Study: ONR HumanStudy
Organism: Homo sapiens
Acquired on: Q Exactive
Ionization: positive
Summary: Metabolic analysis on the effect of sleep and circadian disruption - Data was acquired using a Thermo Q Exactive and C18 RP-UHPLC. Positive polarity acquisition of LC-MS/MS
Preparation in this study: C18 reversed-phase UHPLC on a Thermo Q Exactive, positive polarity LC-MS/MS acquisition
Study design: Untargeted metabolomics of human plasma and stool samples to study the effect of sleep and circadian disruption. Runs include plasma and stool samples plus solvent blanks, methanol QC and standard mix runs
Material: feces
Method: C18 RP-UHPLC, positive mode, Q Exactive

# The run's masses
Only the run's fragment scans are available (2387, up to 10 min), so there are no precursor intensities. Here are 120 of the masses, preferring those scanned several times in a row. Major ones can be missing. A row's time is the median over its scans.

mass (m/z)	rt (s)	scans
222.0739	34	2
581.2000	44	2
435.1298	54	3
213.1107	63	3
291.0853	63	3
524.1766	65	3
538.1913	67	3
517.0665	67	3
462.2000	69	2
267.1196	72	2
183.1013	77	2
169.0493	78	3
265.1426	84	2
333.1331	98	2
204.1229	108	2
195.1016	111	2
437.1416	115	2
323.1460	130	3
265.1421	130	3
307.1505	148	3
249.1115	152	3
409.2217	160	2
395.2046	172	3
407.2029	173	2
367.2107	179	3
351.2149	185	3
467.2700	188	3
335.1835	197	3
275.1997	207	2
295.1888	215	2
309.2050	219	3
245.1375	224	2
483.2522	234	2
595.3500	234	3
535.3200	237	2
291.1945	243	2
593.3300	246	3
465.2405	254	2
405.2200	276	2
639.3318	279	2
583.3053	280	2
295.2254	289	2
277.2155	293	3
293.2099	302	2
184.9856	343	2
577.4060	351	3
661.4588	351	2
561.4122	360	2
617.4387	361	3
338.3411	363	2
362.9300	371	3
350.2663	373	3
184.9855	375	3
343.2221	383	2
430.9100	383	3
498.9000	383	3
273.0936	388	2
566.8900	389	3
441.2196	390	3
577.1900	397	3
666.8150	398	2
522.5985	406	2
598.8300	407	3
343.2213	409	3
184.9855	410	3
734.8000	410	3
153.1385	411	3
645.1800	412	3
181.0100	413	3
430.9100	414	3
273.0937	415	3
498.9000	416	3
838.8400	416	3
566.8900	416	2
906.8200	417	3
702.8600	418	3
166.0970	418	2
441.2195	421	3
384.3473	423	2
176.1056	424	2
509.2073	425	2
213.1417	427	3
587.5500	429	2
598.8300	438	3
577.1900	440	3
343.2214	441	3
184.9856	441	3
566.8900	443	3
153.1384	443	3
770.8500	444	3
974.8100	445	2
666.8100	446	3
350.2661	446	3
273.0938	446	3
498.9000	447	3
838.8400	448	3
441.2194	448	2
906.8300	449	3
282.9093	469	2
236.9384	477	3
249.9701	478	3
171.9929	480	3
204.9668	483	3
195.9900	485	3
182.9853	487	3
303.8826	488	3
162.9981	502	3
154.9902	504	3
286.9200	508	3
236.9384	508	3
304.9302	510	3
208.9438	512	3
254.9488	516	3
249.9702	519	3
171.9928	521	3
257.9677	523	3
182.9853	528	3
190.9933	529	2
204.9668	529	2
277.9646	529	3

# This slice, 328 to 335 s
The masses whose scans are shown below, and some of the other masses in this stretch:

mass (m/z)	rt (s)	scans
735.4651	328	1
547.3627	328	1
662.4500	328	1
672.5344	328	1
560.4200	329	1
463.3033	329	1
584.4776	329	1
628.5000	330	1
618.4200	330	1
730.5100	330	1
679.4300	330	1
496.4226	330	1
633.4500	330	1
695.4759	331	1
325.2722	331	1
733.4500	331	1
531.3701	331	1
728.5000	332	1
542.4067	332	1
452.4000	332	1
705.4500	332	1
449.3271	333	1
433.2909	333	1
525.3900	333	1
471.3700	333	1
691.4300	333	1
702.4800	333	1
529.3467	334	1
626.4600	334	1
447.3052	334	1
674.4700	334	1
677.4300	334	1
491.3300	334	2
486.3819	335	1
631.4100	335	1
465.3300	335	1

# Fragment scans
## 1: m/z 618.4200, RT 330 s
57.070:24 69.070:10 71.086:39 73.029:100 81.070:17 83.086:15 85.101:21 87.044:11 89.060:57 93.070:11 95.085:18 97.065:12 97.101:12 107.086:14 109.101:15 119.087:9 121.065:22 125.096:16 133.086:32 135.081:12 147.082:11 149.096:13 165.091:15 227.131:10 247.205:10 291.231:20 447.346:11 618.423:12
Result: Best ion formula, uncertain: C32H60NO10+. (p = 0.63).
Peaks:
- 618.423 = precursor
- 291.231 = C19H31O2+
- 247.205 = C17H27O+
- 165.091 = C10H13O2+
- 133.086 = C6H13O3+
- 121.065 = C8H9O+
- 119.087 = C9H11+
- 109.101 = C8H13+
- 107.086 = C8H11+
- 97.101 = C7H13+
- 97.065 = C6H9O+
- 95.085 = C7H11+
- 93.070 = C7H9+
- 89.060 = C4H9O2+
- 87.044 = C4H7O2+
- 85.101 = C6H13+
- 83.086 = C6H11+
- 81.070 = C6H9+
- 73.029 = C3H5O2+
- 71.086 = C5H11+
- 69.070 = C5H9+
- 57.070 = C4H9+
Possible structures for C32H56O10 [M+NH4]+ (probability):
- CCCCCCCCCc1ccc(OCCOCCOCCOCCOCCOCCOCCOCCOC=O)cc1 (in silico) 0.10
- CCCCCCCCCc1ccc(OCCOCCOCCOCCOCCOCCOCCOCCC(=O)O)cc1 0.04
- something else 0.86

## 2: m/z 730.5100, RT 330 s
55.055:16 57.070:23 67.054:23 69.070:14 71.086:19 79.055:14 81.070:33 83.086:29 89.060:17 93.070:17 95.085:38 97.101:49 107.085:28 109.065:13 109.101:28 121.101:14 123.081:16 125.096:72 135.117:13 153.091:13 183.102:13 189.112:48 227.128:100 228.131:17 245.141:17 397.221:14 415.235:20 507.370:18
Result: Best ion formula, uncertain: C39H72NO11+.
Peaks:
- 507.370 = C30H51O6+
- 415.235 = C21H35O8+
- 397.221 = C21H33O7+
- 227.128 = C12H19O4+
- 189.112 = C9H17O4+
- 183.102 = C10H15O3+
- 153.091 = C9H13O2+
- 135.117 = C10H15+
- 109.101 = C8H13+
- 109.065 = C7H9O+
- 107.085 = C8H11+
- 97.101 = C7H13+
- 95.085 = C7H11+
- 93.070 = C7H9+
- 83.086 = C6H11+
- 81.070 = C6H9+
- 79.055 = C6H7+
- 71.086 = C5H11+
- 69.070 = C5H9+
- 67.054 = C5H7+
- 57.070 = C4H9+
- 55.055 = C4H7+

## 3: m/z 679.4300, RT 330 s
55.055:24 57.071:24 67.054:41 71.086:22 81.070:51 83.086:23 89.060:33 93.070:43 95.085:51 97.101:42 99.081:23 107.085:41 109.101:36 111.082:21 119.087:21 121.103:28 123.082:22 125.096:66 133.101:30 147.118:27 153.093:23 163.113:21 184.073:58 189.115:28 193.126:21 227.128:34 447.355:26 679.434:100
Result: By mass alone: 133.101 C10H13+, 111.082 C7H11O+, 109.101 C8H13+, 107.085 C8H11+, 99.081 C6H11O+, 97.101 C7H13+, 95.085 C7H11+, 93.070 C7H9+, 89.060 C4H9O2+, 83.086 C6H11+, 81.070 C6H9+, 71.086 C5H11+, 67.054 C5H7+, 57.071 C4H9+, 55.055 C4H7+. Often a marker: 89.060 (polyethylene glycol unit); isomers are possible.

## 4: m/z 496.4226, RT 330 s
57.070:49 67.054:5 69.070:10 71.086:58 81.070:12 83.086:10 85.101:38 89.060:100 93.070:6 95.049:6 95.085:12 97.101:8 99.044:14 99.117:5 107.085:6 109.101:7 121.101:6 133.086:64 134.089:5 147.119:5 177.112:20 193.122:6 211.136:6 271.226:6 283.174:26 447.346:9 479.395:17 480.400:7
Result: Tentatively 3,6,9,12,15,18-Hexaoxadotriacontan-1-ol, CCCCCCCCCCCCCCOCCOCCOCCOCCOCCOCCO or a related isomer (C26H54O7, [M+NH4]+). (p = 0.64). Class: Organooxygen compounds.
Peaks:
- 479.395 = C26H55O7+ (loss of NH3)
- 283.174 = C12H27O7+
- 271.226 = C16H31O3+
- 193.122 = C12H17O2+
- 109.101 = C8H13+
- 107.085 = C8H11+
- 99.117 = C7H15+
- 99.044 = C5H7O2+
- 97.101 = C7H13+
- 95.085 = C7H11+
- 95.049 = C6H7O+
- 93.070 = C7H9+
- 85.101 = C6H13+
- 83.086 = C6H11+
- 81.070 = C6H9+
- 71.086 = C5H11+
- 69.070 = C5H9+
- 67.054 = C5H7+
- 57.070 = C4H9+

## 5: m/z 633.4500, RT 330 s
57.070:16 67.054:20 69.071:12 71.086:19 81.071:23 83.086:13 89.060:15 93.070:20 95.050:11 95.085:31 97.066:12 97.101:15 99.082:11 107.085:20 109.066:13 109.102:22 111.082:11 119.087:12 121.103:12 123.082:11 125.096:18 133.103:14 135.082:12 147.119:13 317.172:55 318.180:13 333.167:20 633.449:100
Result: Likely formula C32H66O10 ([M+Na]+, ion C32H66NaO10+). (p = 0.91). Class: Organooxygen compounds. Another ion of the same compound would help confirm this.
Peaks:
- 633.449 = precursor
- 111.082 = C7H11O+
- 109.102 = C8H13+
- 109.066 = C7H9O+
- 107.085 = C8H11+
- 99.082 = C6H11O+
- 97.101 = C7H13+
- 97.066 = C6H9O+
- 95.085 = C7H11+
- 95.050 = C6H7O+
- 93.070 = C7H9+
- 89.060 = C4H9O2+
- 83.086 = C6H11+
- 81.071 = C6H9+
- 71.086 = C5H11+
- 69.071 = C5H9+
- 67.054 = C5H7+
- 57.070 = C4H9+

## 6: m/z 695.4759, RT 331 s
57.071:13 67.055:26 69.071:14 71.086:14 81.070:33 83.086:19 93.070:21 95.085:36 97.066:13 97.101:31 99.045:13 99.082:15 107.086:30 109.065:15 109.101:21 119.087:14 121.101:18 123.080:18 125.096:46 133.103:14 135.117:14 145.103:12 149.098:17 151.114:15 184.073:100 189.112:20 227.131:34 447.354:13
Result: By mass alone: 135.117 C10H15+, 109.101 C8H13+, 107.086 C8H11+, 99.082 C6H11O+, 99.045 C5H7O2+, 97.101 C7H13+, 97.066 C6H9O+, 95.085 C7H11+, 93.070 C7H9+, 83.086 C6H11+, 81.070 C6H9+, 71.086 C5H11+, 69.071 C5H9+, 67.055 C5H7+, 57.071 C4H9+.

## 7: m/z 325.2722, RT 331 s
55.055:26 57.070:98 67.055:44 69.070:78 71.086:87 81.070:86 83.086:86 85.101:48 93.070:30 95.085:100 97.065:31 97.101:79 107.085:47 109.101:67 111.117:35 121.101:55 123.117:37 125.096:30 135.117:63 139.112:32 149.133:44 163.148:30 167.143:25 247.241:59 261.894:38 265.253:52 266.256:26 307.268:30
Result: Best ion formula, uncertain: C20H37O3+. This scan alone may not settle the call. (p = 0.80).
Peaks:
- 265.253 = C18H33O+ (loss of C2H4O2)
- 247.241 = C18H31+ (loss of C2H6O3)
- 167.143 = C11H19O+
- 163.148 = C12H19+
- 149.133 = C11H17+
- 139.112 = C9H15O+
- 135.117 = C10H15+
- 123.117 = C9H15+
- 111.117 = C8H15+
- 109.101 = C8H13+
- 107.085 = C8H11+
- 97.101 = C7H13+
- 97.065 = C6H9O+
- 95.085 = C7H11+
- 93.070 = C7H9+
- 85.101 = C6H13+
- 83.086 = C6H11+
- 81.070 = C6H9+
- 71.086 = C5H11+
- 69.070 = C5H9+
- 67.055 = C5H7+
- 57.070 = C4H9+
- 55.055 = C4H7+

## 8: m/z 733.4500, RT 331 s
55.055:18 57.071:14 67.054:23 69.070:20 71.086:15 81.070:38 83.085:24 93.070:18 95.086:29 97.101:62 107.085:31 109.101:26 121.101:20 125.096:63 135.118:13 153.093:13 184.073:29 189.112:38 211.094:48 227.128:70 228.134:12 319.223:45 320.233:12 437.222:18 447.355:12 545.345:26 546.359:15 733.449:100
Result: By mass alone: 109.101 C8H13+, 107.085 C8H11+, 97.101 C7H13+, 95.086 C7H11+, 93.070 C7H9+, 83.085 C6H11+, 81.070 C6H9+, 71.086 C5H11+, 69.070 C5H9+, 67.054 C5H7+, 57.071 C4H9+, 55.055 C4H7+.

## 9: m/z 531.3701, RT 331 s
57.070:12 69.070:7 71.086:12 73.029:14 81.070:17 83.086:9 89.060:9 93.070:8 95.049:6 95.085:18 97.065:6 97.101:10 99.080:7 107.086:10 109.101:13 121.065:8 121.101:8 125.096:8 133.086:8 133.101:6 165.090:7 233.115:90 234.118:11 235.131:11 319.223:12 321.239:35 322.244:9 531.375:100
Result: Best ion formula, uncertain: C28H52NO8+. What was isolated is the M+1 isotope of that ion.

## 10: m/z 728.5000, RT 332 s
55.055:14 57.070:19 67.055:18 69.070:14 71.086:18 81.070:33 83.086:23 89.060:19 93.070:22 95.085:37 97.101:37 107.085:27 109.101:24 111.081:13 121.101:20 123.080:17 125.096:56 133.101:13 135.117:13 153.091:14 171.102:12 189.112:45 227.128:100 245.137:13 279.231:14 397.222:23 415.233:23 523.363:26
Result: Best ion formula, uncertain: C39H70NO11+.
Peaks:
- 523.363 = C30H51O7+
- 415.233 = C21H35O8+
- 397.222 = C21H33O7+
- 279.231 = C18H31O2+
- 245.137 = C12H21O5+
- 227.128 = C12H19O4+
- 189.112 = C9H17O4+
- 171.102 = C9H15O3+
- 153.091 = C9H13O2+
- 135.117 = C10H15+
- 133.101 = C10H13+
- 111.081 = C7H11O+
- 109.101 = C8H13+
- 107.085 = C8H11+
- 97.101 = C7H13+
- 95.085 = C7H11+
- 93.070 = C7H9+
- 83.086 = C6H11+
- 81.070 = C6H9+
- 71.086 = C5H11+
- 69.070 = C5H9+
- 67.055 = C5H7+
- 57.070 = C4H9+
- 55.055 = C4H7+

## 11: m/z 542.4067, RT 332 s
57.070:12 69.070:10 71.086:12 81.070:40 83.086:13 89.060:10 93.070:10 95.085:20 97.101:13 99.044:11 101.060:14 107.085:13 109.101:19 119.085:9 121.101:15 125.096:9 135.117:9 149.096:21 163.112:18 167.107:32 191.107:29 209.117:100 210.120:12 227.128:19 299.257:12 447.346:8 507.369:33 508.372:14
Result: Losses from the precursor: H2O + NH3 to 507.369. By mass alone: 135.117 C10H15+, 119.085 C9H11+, 109.101 C8H13+, 107.085 C8H11+, 97.101 C7H13+, 95.085 C7H11+, 93.070 C7H9+, 89.060 C4H9O2+, 83.086 C6H11+, 81.070 C6H9+, 71.086 C5H11+, 69.070 C5H9+, 57.070 C4H9+. Candidate ion formulas, none certain: C30H56NO7+, score 0.39.

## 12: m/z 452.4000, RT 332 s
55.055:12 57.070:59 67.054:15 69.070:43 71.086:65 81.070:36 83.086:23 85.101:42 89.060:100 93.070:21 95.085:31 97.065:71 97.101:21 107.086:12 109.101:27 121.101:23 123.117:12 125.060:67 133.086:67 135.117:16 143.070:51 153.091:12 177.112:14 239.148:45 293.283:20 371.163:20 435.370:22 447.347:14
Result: By mass alone: 135.117 C10H15+, 123.117 C9H15+, 109.101 C8H13+, 107.086 C8H11+, 97.101 C7H13+, 95.085 C7H11+, 93.070 C7H9+, 89.060 C4H9O2+, 85.101 C6H13+, 83.086 C6H11+, 81.070 C6H9+, 71.086 C5H11+, 69.070 C5H9+, 67.054 C5H7+, 57.070 C4H9+, 55.055 C4H7+. Often a marker: 89.060 (polyethylene glycol unit); isomers are possible.

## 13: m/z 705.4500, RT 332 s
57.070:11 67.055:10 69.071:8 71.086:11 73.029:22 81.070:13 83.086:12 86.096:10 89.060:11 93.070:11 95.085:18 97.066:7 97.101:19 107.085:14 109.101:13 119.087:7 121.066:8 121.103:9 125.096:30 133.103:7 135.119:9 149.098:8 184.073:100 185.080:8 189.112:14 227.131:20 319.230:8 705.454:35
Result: By mass alone: 109.101 C8H13+, 107.085 C8H11+, 97.101 C7H13+, 97.066 C6H9O+, 95.085 C7H11+, 93.070 C7H9+, 89.060 C4H9O2+, 86.096 C5H12N+, 83.086 C6H11+, 81.070 C6H9+, 73.029 C3H5O2+, 71.086 C5H11+, 69.071 C5H9+, 67.055 C5H7+, 57.070 C4H9+.

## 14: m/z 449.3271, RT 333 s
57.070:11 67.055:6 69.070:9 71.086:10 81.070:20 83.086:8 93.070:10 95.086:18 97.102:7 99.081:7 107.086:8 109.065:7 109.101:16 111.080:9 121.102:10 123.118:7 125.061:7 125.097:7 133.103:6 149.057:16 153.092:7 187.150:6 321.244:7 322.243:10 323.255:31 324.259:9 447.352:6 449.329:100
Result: By mass alone: 153.092 C9H13O2+, 125.061 C7H9O2+, 123.118 C9H15+, 109.101 C8H13+, 109.065 C7H9O+, 107.086 C8H11+, 97.102 C7H13+, 95.086 C7H11+, 93.070 C7H9+, 83.086 C6H11+, 81.070 C6H9+, 71.086 C5H11+, 69.070 C5H9+, 67.055 C5H7+, 57.070 C4H9+.

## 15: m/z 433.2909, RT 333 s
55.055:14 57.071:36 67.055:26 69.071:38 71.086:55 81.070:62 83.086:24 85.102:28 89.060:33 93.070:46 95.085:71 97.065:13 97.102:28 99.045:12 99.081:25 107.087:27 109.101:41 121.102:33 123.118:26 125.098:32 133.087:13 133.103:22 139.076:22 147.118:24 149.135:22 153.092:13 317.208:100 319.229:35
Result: By mass alone: 153.092 C9H13O2+, 123.118 C9H15+, 109.101 C8H13+, 107.087 C8H11+, 99.081 C6H11O+, 99.045 C5H7O2+, 97.102 C7H13+, 97.065 C6H9O+, 95.085 C7H11+, 93.070 C7H9+, 89.060 C4H9O2+, 85.102 C6H13+, 83.086 C6H11+, 81.070 C6H9+, 71.086 C5H11+, 69.071 C5H9+, 67.055 C5H7+, 57.071 C4H9+, 55.055 C4H7+. Often a marker: 89.060 (polyethylene glycol unit); isomers are possible. Candidate ion formulas, none certain: C21H41N2O7+, score 0.19. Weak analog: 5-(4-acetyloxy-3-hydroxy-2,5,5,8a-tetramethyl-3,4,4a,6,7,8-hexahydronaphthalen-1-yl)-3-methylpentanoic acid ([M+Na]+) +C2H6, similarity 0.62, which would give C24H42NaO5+.

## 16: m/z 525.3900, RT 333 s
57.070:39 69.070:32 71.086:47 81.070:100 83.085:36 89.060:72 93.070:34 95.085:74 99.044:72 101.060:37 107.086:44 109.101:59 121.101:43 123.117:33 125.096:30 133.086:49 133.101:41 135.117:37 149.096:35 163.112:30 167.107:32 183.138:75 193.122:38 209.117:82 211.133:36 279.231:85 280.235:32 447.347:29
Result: By mass alone: 135.117 C10H15+, 133.101 C10H13+, 123.117 C9H15+, 109.101 C8H13+, 107.086 C8H11+, 95.085 C7H11+, 93.070 C7H9+, 89.060 C4H9O2+, 83.085 C6H11+, 81.070 C6H9+, 71.086 C5H11+, 69.070 C5H9+, 57.070 C4H9+. Often a marker: 89.060 (polyethylene glycol unit); isomers are possible. Candidate ion formulas, none certain: C29H53N2O6+, score 0.24; C27H58O7P+, score 0.14.

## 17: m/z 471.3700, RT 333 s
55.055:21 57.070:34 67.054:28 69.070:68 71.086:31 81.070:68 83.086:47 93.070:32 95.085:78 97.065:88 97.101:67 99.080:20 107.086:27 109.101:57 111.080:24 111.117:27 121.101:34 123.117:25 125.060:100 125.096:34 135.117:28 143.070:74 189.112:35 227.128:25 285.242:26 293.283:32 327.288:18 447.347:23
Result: By mass alone: 135.117 C10H15+, 123.117 C9H15+, 111.117 C8H15+, 109.101 C8H13+, 107.086 C8H11+, 97.101 C7H13+, 95.085 C7H11+, 93.070 C7H9+, 83.086 C6H11+, 81.070 C6H9+, 71.086 C5H11+, 69.070 C5H9+, 67.054 C5H7+, 57.070 C4H9+, 55.055 C4H7+. Candidate ion formulas, none certain: C27H51O6+, score 0.34.

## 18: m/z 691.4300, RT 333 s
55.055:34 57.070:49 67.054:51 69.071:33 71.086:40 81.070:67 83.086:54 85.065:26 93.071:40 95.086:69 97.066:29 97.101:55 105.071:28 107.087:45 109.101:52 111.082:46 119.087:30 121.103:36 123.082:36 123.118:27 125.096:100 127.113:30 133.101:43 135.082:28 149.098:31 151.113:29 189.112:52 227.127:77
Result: By mass alone: 133.101 C10H13+, 111.082 C7H11O+, 109.101 C8H13+, 107.087 C8H11+, 105.071 C8H9+, 97.101 C7H13+, 97.066 C6H9O+, 95.086 C7H11+, 93.071 C7H9+, 85.065 C5H9O+, 83.086 C6H11+, 81.070 C6H9+, 71.086 C5H11+, 69.071 C5H9+, 67.054 C5H7+, 57.070 C4H9+, 55.055 C4H7+.

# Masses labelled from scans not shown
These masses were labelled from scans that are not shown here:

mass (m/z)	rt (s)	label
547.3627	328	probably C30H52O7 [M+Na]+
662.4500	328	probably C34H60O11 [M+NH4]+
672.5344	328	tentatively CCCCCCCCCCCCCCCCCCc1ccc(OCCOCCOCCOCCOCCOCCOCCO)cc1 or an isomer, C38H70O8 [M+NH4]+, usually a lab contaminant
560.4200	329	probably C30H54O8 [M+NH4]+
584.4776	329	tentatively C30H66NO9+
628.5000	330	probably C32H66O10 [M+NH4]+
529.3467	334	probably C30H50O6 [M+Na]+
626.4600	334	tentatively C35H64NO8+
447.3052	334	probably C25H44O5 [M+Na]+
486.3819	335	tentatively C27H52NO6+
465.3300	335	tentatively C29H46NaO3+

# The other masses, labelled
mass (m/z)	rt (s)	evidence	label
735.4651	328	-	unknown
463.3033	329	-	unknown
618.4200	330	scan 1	tentatively C32H60NO10+
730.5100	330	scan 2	tentatively C39H72NO11+
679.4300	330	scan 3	unknown
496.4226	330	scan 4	tentatively 3,6,9,12,15,18-Hexaoxadotriacontan-1-ol or an isomer, C26H54O7 [M+NH4]+, usually a lab contaminant
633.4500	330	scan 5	probably C32H66O10 [M+Na]+
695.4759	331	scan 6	unknown
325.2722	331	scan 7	tentatively C20H37O3+
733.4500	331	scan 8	unknown
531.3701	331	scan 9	perhaps an isotope peak of C28H52NO8+
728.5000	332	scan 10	tentatively C39H70NO11+
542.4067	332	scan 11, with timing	probably [M+NH4]+ of the molecule that gives 547.3627 (C30H52O7)
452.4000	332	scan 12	unknown
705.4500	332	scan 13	unknown
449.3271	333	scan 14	unknown
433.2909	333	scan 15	unknown
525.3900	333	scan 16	unknown
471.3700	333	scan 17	unknown
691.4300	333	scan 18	unknown
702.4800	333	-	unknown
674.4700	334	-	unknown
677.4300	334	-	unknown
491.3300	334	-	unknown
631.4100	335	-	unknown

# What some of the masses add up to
- At 328 s, 2 masses probably come from one molecule, C30H52O7: 547.3627 [M+Na]+ and 542.4067 [M+NH4]+.